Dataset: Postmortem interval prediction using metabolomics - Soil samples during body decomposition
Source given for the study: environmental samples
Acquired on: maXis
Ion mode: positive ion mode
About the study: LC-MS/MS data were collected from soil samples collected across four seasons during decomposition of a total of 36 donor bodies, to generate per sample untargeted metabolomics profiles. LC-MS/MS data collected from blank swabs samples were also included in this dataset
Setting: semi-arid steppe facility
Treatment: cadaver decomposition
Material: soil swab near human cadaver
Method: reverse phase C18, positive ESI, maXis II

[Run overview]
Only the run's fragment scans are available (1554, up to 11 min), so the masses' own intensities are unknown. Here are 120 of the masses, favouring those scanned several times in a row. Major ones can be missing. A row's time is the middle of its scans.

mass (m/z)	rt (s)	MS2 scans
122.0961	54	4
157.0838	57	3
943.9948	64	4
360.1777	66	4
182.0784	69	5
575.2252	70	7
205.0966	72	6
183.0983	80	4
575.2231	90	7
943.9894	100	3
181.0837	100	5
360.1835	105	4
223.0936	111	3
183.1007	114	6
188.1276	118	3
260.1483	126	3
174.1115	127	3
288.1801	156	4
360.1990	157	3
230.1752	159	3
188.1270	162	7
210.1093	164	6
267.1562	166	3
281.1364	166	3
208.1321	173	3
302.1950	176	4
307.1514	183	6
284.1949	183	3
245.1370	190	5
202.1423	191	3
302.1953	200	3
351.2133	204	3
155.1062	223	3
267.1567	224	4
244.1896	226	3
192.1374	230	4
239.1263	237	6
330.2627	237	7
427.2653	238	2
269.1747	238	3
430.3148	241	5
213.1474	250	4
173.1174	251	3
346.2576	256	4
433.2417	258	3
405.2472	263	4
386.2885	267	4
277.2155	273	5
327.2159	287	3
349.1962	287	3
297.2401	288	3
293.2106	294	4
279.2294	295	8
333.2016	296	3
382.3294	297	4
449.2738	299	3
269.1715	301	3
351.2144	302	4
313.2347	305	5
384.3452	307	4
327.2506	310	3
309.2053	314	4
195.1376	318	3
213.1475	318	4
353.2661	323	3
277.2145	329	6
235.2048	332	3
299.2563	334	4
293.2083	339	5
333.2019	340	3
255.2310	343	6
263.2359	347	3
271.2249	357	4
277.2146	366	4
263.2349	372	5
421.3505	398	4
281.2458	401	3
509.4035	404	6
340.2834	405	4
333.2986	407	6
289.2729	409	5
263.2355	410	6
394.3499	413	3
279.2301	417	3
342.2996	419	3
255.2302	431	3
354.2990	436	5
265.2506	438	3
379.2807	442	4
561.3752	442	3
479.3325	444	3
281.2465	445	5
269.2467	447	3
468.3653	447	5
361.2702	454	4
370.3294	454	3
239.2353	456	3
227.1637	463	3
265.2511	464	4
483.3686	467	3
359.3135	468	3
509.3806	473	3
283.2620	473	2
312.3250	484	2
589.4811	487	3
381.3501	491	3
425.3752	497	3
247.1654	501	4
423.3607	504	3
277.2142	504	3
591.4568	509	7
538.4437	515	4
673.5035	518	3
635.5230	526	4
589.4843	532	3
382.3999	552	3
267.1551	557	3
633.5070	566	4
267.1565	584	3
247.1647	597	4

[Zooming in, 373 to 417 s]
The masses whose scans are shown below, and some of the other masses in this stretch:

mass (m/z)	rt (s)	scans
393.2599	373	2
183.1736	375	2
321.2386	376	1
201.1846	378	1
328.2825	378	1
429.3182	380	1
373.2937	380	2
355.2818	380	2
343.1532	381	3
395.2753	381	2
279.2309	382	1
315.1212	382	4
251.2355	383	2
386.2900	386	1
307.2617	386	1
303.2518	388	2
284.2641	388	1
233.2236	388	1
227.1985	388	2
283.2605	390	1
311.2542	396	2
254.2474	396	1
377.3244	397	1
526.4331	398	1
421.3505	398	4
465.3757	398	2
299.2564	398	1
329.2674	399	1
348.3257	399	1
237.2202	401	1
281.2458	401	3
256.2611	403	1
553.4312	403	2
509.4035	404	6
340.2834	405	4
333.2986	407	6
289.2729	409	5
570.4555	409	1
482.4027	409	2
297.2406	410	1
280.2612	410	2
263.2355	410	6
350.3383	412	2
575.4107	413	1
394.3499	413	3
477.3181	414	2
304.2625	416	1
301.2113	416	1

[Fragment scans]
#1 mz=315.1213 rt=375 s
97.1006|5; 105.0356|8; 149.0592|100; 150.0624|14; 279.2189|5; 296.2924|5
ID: [M+H]+ of C18H18O5, probably Diethylene glycol dibenzoate, O=C(OCCOCCOC(=O)c1ccccc1)c1ccccc1. A better scan would help confirm this.
Assigned peaks:
149.0592: C9H9O2+ (piece *CCOC(=O)c1ccccc1)
97.1006: C7H13+
Candidates for C18H18O5 [M+H]+, with the chance of each:
Diethylene glycol dibenzoate, O=C(OCCOCCOC(=O)c1ccccc1)c1ccccc1 (0.83)
not listed (0.17)

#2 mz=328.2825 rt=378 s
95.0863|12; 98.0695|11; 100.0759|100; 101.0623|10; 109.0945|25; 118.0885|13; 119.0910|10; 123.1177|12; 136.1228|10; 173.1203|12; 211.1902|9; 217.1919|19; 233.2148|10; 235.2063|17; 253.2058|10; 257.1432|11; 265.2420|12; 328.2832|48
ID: Ion formula C19H38NO3+; adduct and structure open.
Assigned peaks:
328.2832: C19H38NO3+ precursor
235.2063: C16H27O+
123.1177: C9H15+
100.0759: C5H10NO+
95.0863: C7H11+

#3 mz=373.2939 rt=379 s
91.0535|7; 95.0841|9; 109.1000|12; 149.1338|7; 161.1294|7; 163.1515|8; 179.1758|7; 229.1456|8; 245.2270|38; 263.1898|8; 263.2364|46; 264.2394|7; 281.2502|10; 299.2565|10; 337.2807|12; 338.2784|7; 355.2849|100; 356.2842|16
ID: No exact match. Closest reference: MG 18:2 ([M+H]+ 355.2843), shifted by +18.0106 (+H2O). Ion formula C21H41O5+. Treat the relationship as a lead only.
Assigned peaks:
355.2849: C21H39O4+ (loss of H2O)
281.2502: C18H33O2+ (loss of C3H8O3)
263.2364: C18H31O+
245.2270: C18H29+
149.1338: C11H17+
109.1000: C8H13+
95.0841: C7H11+
91.0535: C7H7+

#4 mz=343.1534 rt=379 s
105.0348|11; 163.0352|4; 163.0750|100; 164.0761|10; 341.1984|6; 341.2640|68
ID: Tentatively Di(propylene glycol) dibenzoate, CC(COCC(C)OC(=O)c1ccccc1)OC(=O)c1ccccc1 (C20H22O5, [M+H]+).
Assigned peaks:
163.0750: C10H11O2+ (loss of C10H12O3)
105.0348: C7H5O+
Candidates for C20H22O5 [M+H]+, with the chance of each:
Di(propylene glycol) dibenzoate, CC(COCC(C)OC(=O)c1ccccc1)OC(=O)c1ccccc1 (0.60)
2-(2-benzoyloxypropoxy)propyl benzoate, CC(COC(=O)c1ccccc1)OCC(C)OC(=O)c1ccccc1 (0.05)
not listed (0.35)

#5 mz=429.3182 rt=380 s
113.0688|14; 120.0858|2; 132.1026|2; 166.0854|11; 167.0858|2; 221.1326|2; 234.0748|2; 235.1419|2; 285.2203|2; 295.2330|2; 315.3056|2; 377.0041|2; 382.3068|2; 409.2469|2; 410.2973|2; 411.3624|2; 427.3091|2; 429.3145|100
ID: Best ion formula, uncertain: C22H46NaO6+. Another ion of the same compound would help confirm this.

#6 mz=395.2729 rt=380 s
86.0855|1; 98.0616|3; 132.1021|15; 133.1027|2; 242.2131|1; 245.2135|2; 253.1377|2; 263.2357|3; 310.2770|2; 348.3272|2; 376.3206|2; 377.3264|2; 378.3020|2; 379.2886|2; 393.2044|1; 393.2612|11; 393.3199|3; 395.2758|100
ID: Best ion formula, uncertain: C21H40NaO5+. Another ion of the same compound would help confirm this.

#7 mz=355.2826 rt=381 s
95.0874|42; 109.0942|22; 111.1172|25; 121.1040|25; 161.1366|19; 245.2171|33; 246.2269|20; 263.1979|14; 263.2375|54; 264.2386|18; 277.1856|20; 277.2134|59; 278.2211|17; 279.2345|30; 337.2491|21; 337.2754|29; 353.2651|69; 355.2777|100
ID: Neutral losses: H2O to 337.2754. Tentative formulas, best first: C21H39O4+ 0.89. The first would be C21H38O4 as [M+H]+. Assuming C21H39O4+: fragment formulas: 337.2754 C21H37O3+, 279.2345 C18H31O2+, 277.2134 C18H29O2+, 263.2375 C18H31O+, 111.1172 C8H15+, 95.0874 C7H11+.

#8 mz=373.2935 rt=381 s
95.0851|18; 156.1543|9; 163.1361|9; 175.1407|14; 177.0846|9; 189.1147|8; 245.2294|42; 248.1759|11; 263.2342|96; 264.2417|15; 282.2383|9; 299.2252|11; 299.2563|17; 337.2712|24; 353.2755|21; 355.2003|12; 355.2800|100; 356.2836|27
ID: Tentatively the lipid MG 18:1;O (C21H40O5, [M+H]+).
Assigned peaks:
355.2800: C21H39O4+ (loss of H2O)
337.2712: C21H37O3+ (loss of 2 H2O)
299.2563: C18H35O3+ (loss of C3H6O2)
263.2342: C18H31O+
95.0851: C7H11+

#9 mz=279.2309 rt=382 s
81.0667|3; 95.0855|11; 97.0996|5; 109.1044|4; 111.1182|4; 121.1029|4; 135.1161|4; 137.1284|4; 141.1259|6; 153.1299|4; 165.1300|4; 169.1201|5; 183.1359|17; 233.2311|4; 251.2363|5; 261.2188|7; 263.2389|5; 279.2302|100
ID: Ion formula C18H31O2+; adduct and structure open.
Assigned peaks:
279.2302: C18H31O2+ precursor
261.2188: C18H29O+ (loss of H2O)
251.2363: C17H31O+ (loss of CO)
183.1359: C11H19O2+ (loss of C7H12)
141.1259: C9H17O+ (loss of C9H14O)
135.1161: C10H15+ (loss of C8H16O2)
121.1029: C9H13+ (loss of C9H18O2)
111.1182: C8H15+ (loss of C10H16O2)
97.0996: C7H13+ (loss of C11H18O2)
95.0855: C7H11+ (loss of C11H20O2)

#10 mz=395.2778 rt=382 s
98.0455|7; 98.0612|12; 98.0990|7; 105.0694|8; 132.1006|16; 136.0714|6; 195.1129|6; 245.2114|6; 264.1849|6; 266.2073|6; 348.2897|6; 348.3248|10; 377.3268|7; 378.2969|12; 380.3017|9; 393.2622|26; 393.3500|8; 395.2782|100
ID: Elutes with scan 8, and the two masses fit one molecule, C21H40O5, as [M+H]+ there and [M+Na]+ here. The ion is then C21H40NaO5+.

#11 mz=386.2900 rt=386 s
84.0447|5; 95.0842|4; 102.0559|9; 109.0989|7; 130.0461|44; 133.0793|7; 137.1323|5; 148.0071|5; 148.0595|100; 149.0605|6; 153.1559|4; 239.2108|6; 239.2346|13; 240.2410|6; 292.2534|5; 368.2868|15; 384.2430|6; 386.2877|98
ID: [M+H]+ of C21H39NO5; a weak lead is N-Palmitoyl glutamic acid, CCCCCCCCCCCCCCCC(=O)NC(CCC(=O)O)C(=O)O or something close to it. Class: Carboxylic acids and derivatives. A better scan would help confirm this.
Assigned peaks:
386.2877: C21H40NO5+ precursor
239.2346: C16H31O+ (loss of C5H9NO4)
148.0595: C5H10NO4+
137.1323: C10H17+
102.0559: C4H8NO2+
95.0842: C7H11+
84.0447: C4H6NO+
Candidates for C21H39NO5 [M+H]+, with the chance of each:
N-Palmitoyl glutamic acid, CCCCCCCCCCCCCCCC(=O)NC(CCC(=O)O)C(=O)O (0.28)
not listed (0.72)

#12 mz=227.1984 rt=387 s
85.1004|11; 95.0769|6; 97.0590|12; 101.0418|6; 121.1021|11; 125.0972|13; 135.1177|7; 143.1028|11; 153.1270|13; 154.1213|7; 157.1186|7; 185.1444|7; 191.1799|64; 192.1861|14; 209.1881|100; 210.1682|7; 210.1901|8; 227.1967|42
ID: [M+H]+ of C14H26O2; a weak lead is delta-Tetradecalactone, CCCCCCCCCC1CCCC(=O)O1 or something close to it.
Assigned peaks:
209.1881: C14H25O+ (loss of H2O)
191.1799: C14H23+ (loss of 2 H2O)
153.1270: C10H17O+ (loss of C4H10O)
125.0972: C8H13O+ (loss of C6H14O)
121.1021: C9H13+
85.1004: C6H13+ (loss of C8H14O2)
Candidates for C14H26O2 [M+H]+, with the chance of each:
delta-Tetradecalactone, CCCCCCCCCC1CCCC(=O)O1 (0.36)
gamma-Tetradecalactone, CCCCCCCCCCC1CCC(=O)O1 (0.07)
8-heptyloxocan-2-one, CCCCCCCC1CCCCCC(=O)O1 (0.04)
not listed (0.53)

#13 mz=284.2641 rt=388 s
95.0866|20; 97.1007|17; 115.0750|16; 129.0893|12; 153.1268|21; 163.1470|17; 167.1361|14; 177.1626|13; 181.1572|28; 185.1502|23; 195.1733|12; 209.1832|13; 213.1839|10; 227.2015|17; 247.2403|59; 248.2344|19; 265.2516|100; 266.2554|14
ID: Best ion formula, uncertain: C18H35O2+. What was isolated is the M+1 isotope of that ion.

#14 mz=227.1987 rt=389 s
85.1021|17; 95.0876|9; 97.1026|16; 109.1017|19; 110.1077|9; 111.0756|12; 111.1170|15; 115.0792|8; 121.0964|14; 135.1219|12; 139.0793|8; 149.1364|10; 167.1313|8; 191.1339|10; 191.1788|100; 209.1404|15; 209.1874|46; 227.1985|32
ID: Ion formula C14H27O2+; adduct and structure open.
Assigned peaks:
227.1985: C14H27O2+ precursor
191.1788: C14H23+ (loss of 2 H2O)
111.1170: C8H15+ (loss of C6H12O2)
109.1017: C8H13+ (loss of C6H14O2)
97.1026: C7H13+ (loss of C7H14O2)
85.1021: C6H13+ (loss of C8H14O2)
Candidates for C14H26O2 [M+H]+, with the chance of each:
delta-Tetradecalactone, CCCCCCCCCC1CCCC(=O)O1 (0.32)
gamma-Tetradecalactone, CCCCCCCCCCC1CCC(=O)O1 (0.04)
5-(5-methylnonyl)oxolan-2-one, CCCCC(C)CCCCC1CCC(=O)O1 (0.03)
not listed (0.61)

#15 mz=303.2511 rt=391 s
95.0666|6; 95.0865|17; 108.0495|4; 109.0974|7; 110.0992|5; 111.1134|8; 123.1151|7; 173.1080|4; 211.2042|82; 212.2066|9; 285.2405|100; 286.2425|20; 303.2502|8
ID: Tentatively the lipid MG 14:0 (C17H34O4, [M+H]+). A better scan would help confirm this.
Assigned peaks:
303.2502: C17H35O4+ precursor
285.2405: C17H33O3+ (loss of H2O)
211.2042: C14H27O+ (loss of C3H8O3)
123.1151: C9H15+
95.0865: C7H11+

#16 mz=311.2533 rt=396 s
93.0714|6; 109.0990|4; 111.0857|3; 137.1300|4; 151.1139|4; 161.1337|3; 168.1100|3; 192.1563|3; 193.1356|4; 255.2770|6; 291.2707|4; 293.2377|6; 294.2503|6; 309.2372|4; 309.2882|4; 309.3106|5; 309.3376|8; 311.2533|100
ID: Best ion formula, uncertain: C17H36NaO3+. Another ion of the same compound would help confirm this.

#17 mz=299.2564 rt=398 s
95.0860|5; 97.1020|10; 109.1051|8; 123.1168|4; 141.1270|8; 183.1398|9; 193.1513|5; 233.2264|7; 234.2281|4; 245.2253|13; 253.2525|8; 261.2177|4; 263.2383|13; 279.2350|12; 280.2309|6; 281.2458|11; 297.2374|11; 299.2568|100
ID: Ion formula C18H35O3+; adduct and structure open.
Assigned peaks:
299.2568: C18H35O3+ precursor
281.2458: C18H33O2+ (loss of H2O)
263.2383: C18H31O+ (loss of 2 H2O)
253.2525: C17H33O+ (loss of CH2O2)
245.2253: C18H29+ (loss of 3 H2O)
233.2264: C17H29+
183.1398: C11H19O2+ (loss of C7H16O)
141.1270: C9H17O+ (loss of C9H18O2)
123.1168: C9H15+ (loss of C9H20O3)
97.1020: C7H13+
95.0860: C7H11+

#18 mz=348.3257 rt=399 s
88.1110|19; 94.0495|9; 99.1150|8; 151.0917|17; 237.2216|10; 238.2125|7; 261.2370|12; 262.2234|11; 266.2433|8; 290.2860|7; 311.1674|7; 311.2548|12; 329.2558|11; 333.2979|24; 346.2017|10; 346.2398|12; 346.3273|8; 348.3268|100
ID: Fragments with one fitting formula: 99.1150 C7H15+, 88.1110 C5H14N+.

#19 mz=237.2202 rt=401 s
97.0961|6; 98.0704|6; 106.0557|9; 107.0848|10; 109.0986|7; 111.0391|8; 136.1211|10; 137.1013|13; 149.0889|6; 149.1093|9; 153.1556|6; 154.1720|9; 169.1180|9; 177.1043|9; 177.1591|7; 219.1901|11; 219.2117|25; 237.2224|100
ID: Likely formula C16H28O ([M+H]+, ion C16H29O+).

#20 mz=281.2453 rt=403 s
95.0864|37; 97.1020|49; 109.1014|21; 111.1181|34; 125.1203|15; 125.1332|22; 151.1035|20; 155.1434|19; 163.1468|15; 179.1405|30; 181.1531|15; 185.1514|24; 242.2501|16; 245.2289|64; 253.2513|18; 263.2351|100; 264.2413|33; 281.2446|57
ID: Ion formula C18H33O2+; adduct and structure open. Class: Fatty Acyls.
Assigned peaks:
281.2446: C18H33O2+ precursor
263.2351: C18H31O+ (loss of H2O)
253.2513: C17H33O+ (loss of CO)
245.2289: C18H29+ (loss of 2 H2O)
185.1514: C11H21O2+ (loss of C7H12)
163.1468: C12H19+ (loss of C6H14O2)
155.1434: C10H19O+ (loss of C8H14O)
125.1332: C9H17+ (loss of C9H16O2)
111.1181: C8H15+ (loss of C10H18O2)
109.1014: C8H13+ (loss of C10H20O2)
97.1020: C7H13+ (loss of C11H20O2)
95.0864: C7H11+ (loss of C11H22O2)

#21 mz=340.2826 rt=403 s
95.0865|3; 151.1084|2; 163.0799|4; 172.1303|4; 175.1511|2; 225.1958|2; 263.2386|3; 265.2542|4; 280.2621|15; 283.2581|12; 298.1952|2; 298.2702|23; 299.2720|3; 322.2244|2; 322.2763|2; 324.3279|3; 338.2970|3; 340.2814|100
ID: Best ion formula, uncertain: C20H38NO3+.

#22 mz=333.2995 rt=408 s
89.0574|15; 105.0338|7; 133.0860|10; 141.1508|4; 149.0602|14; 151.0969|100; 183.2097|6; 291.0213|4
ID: [M+H]+ of C19H40O4; a weak lead is 2-[2-(2-tridecoxyethoxy)ethoxy]ethanol, CCCCCCCCCCCCCOCCOCCOCCO or something close to it. Class: Organooxygen compounds.
Assigned peaks:
183.2097: C13H27+ (loss of C6H14O4)
151.0969: C6H15O4+ (loss of C13H26)
Candidates for C19H40O4 [M+H]+, with the chance of each:
2-[2-(2-tridecoxyethoxy)ethoxy]ethanol, CCCCCCCCCCCCCOCCOCCOCCO (0.41)
not listed (0.59)

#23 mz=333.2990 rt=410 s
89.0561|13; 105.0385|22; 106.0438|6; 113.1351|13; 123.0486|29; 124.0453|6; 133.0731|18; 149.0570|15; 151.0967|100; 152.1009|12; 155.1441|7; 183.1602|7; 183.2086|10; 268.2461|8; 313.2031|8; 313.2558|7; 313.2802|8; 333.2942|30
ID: Best ion formula, uncertain: C19H41O4+. A better scan would help confirm this.

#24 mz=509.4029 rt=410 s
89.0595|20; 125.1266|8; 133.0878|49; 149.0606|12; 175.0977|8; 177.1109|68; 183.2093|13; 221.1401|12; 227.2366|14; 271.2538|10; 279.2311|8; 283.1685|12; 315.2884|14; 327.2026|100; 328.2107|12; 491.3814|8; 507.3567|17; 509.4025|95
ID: Likely formula C27H56O8 ([M+H]+, ion C27H57O8+). A better scan would help confirm this.
Assigned peaks:
509.4025: C27H57O8+ precursor
327.2026: C14H31O8+ (loss of C13H26)
315.2884: C19H39O3+ (loss of C8H18O5)
279.2311: C18H31O2+
227.2366: C15H31O+
183.2093: C13H27+
175.0977: C8H15O4+
149.0606: C9H9O2+
Candidates for C27H56O8 [M+H]+, with the chance of each:
CCCCCCCCCCCCCOCCOCCOCCOCCOCCOCCOCCO (0.22)
CC(C)CCCCCCCCCCOCCOCCOCCOCCOCCOCCOCCO (0.09)
not listed (0.69)

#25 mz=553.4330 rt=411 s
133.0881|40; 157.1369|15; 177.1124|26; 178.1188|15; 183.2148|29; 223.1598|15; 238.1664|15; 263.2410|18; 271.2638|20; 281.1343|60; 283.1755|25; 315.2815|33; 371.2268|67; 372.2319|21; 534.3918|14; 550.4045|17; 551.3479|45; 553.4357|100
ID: Best ion formula, uncertain: C29H61O9+. A better scan would help confirm this.

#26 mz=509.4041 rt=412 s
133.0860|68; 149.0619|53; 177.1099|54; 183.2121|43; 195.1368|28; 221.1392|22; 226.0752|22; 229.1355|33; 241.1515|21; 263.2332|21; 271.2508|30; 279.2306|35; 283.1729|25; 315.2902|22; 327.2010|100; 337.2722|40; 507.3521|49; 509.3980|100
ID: Best ion formula, uncertain: C27H57O8+.

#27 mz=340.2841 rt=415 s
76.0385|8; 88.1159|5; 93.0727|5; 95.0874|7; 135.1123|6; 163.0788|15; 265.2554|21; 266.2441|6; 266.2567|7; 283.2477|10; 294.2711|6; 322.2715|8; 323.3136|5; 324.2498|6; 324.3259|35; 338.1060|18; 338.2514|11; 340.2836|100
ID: Best ion formula, uncertain: C20H38NO3+.

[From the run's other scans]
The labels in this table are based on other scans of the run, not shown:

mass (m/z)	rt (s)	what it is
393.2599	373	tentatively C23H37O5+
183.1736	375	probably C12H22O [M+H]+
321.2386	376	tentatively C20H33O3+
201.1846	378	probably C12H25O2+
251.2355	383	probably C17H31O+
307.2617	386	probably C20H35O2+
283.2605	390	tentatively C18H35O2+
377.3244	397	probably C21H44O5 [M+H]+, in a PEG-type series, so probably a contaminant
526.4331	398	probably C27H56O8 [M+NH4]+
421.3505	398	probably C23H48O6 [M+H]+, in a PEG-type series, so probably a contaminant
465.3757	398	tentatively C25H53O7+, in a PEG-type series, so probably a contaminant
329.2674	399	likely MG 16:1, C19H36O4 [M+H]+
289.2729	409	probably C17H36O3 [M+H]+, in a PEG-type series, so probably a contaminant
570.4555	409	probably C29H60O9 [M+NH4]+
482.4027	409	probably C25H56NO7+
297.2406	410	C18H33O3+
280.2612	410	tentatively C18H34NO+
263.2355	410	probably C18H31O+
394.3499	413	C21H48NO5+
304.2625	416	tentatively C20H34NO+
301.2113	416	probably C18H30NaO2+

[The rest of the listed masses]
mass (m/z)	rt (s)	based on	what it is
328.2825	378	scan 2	C19H38NO3+
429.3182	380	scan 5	tentatively C22H46NaO6+
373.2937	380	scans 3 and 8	tentatively MG 18:1;O, C21H40O5 [M+H]+
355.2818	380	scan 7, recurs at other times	unknown (perhaps background, or a peak's tail)
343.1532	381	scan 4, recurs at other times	tentatively Di(propylene glycol) dibenzoate, C20H22O5 [M+H]+, usually a lab contaminant (perhaps background, or a peak's tail)
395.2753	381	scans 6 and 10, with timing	probably [M+Na]+ of the molecule that gives 373.2937 (tentatively MG 18:1;O)
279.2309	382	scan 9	C18H31O2+
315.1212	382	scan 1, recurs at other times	likely Diethylene glycol dibenzoate, C18H18O5 [M+H]+, usually a lab contaminant (perhaps background, or a peak's tail)
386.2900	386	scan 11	tentatively N-Palmitoyl glutamic acid or an isomer, C21H39NO5 [M+H]+
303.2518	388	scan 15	tentatively MG 14:0, C17H34O4 [M+H]+
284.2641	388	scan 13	perhaps an isotope peak of C18H35O2+
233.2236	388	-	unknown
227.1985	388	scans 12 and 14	tentatively delta-Tetradecalactone or an isomer, C14H26O2 [M+H]+
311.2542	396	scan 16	tentatively C17H36NaO3+
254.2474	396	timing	probably [M+NH4]+ of the molecule that gives 237.2202 (C16H28O)
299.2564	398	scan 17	C18H35O3+
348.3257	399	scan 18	unknown
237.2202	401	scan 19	probably C16H28O [M+H]+
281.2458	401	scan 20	C18H33O2+
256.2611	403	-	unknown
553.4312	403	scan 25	tentatively C29H61O9+, in a PEG-type series, so probably a contaminant
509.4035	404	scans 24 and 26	probably C27H56O8 [M+H]+, in a PEG-type series, so probably a contaminant
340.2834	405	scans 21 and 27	tentatively C20H38NO3+
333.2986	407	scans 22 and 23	tentatively 2-[2-(2-tridecoxyethoxy)ethoxy]ethanol or an isomer, C19H40O4 [M+H]+, usually a lab contaminant
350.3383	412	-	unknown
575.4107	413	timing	probably [M+Na]+ of the molecule that gives 570.4555 (C29H60O9)
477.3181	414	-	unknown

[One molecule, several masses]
- At 380 s, 2 masses probably come from one molecule, tentatively MG 18:1;O (C21H40O5): 373.2937 [M+H]+ and 395.2753 [M+Na]+.
- At 401 s, 2 masses probably come from one molecule, C16H28O: 237.2202 [M+H]+ and 254.2474 [M+NH4]+.
- At 409 s, 2 masses probably come from one molecule, C29H60O9: 570.4555 [M+NH4]+ and 575.4107 [M+Na]+.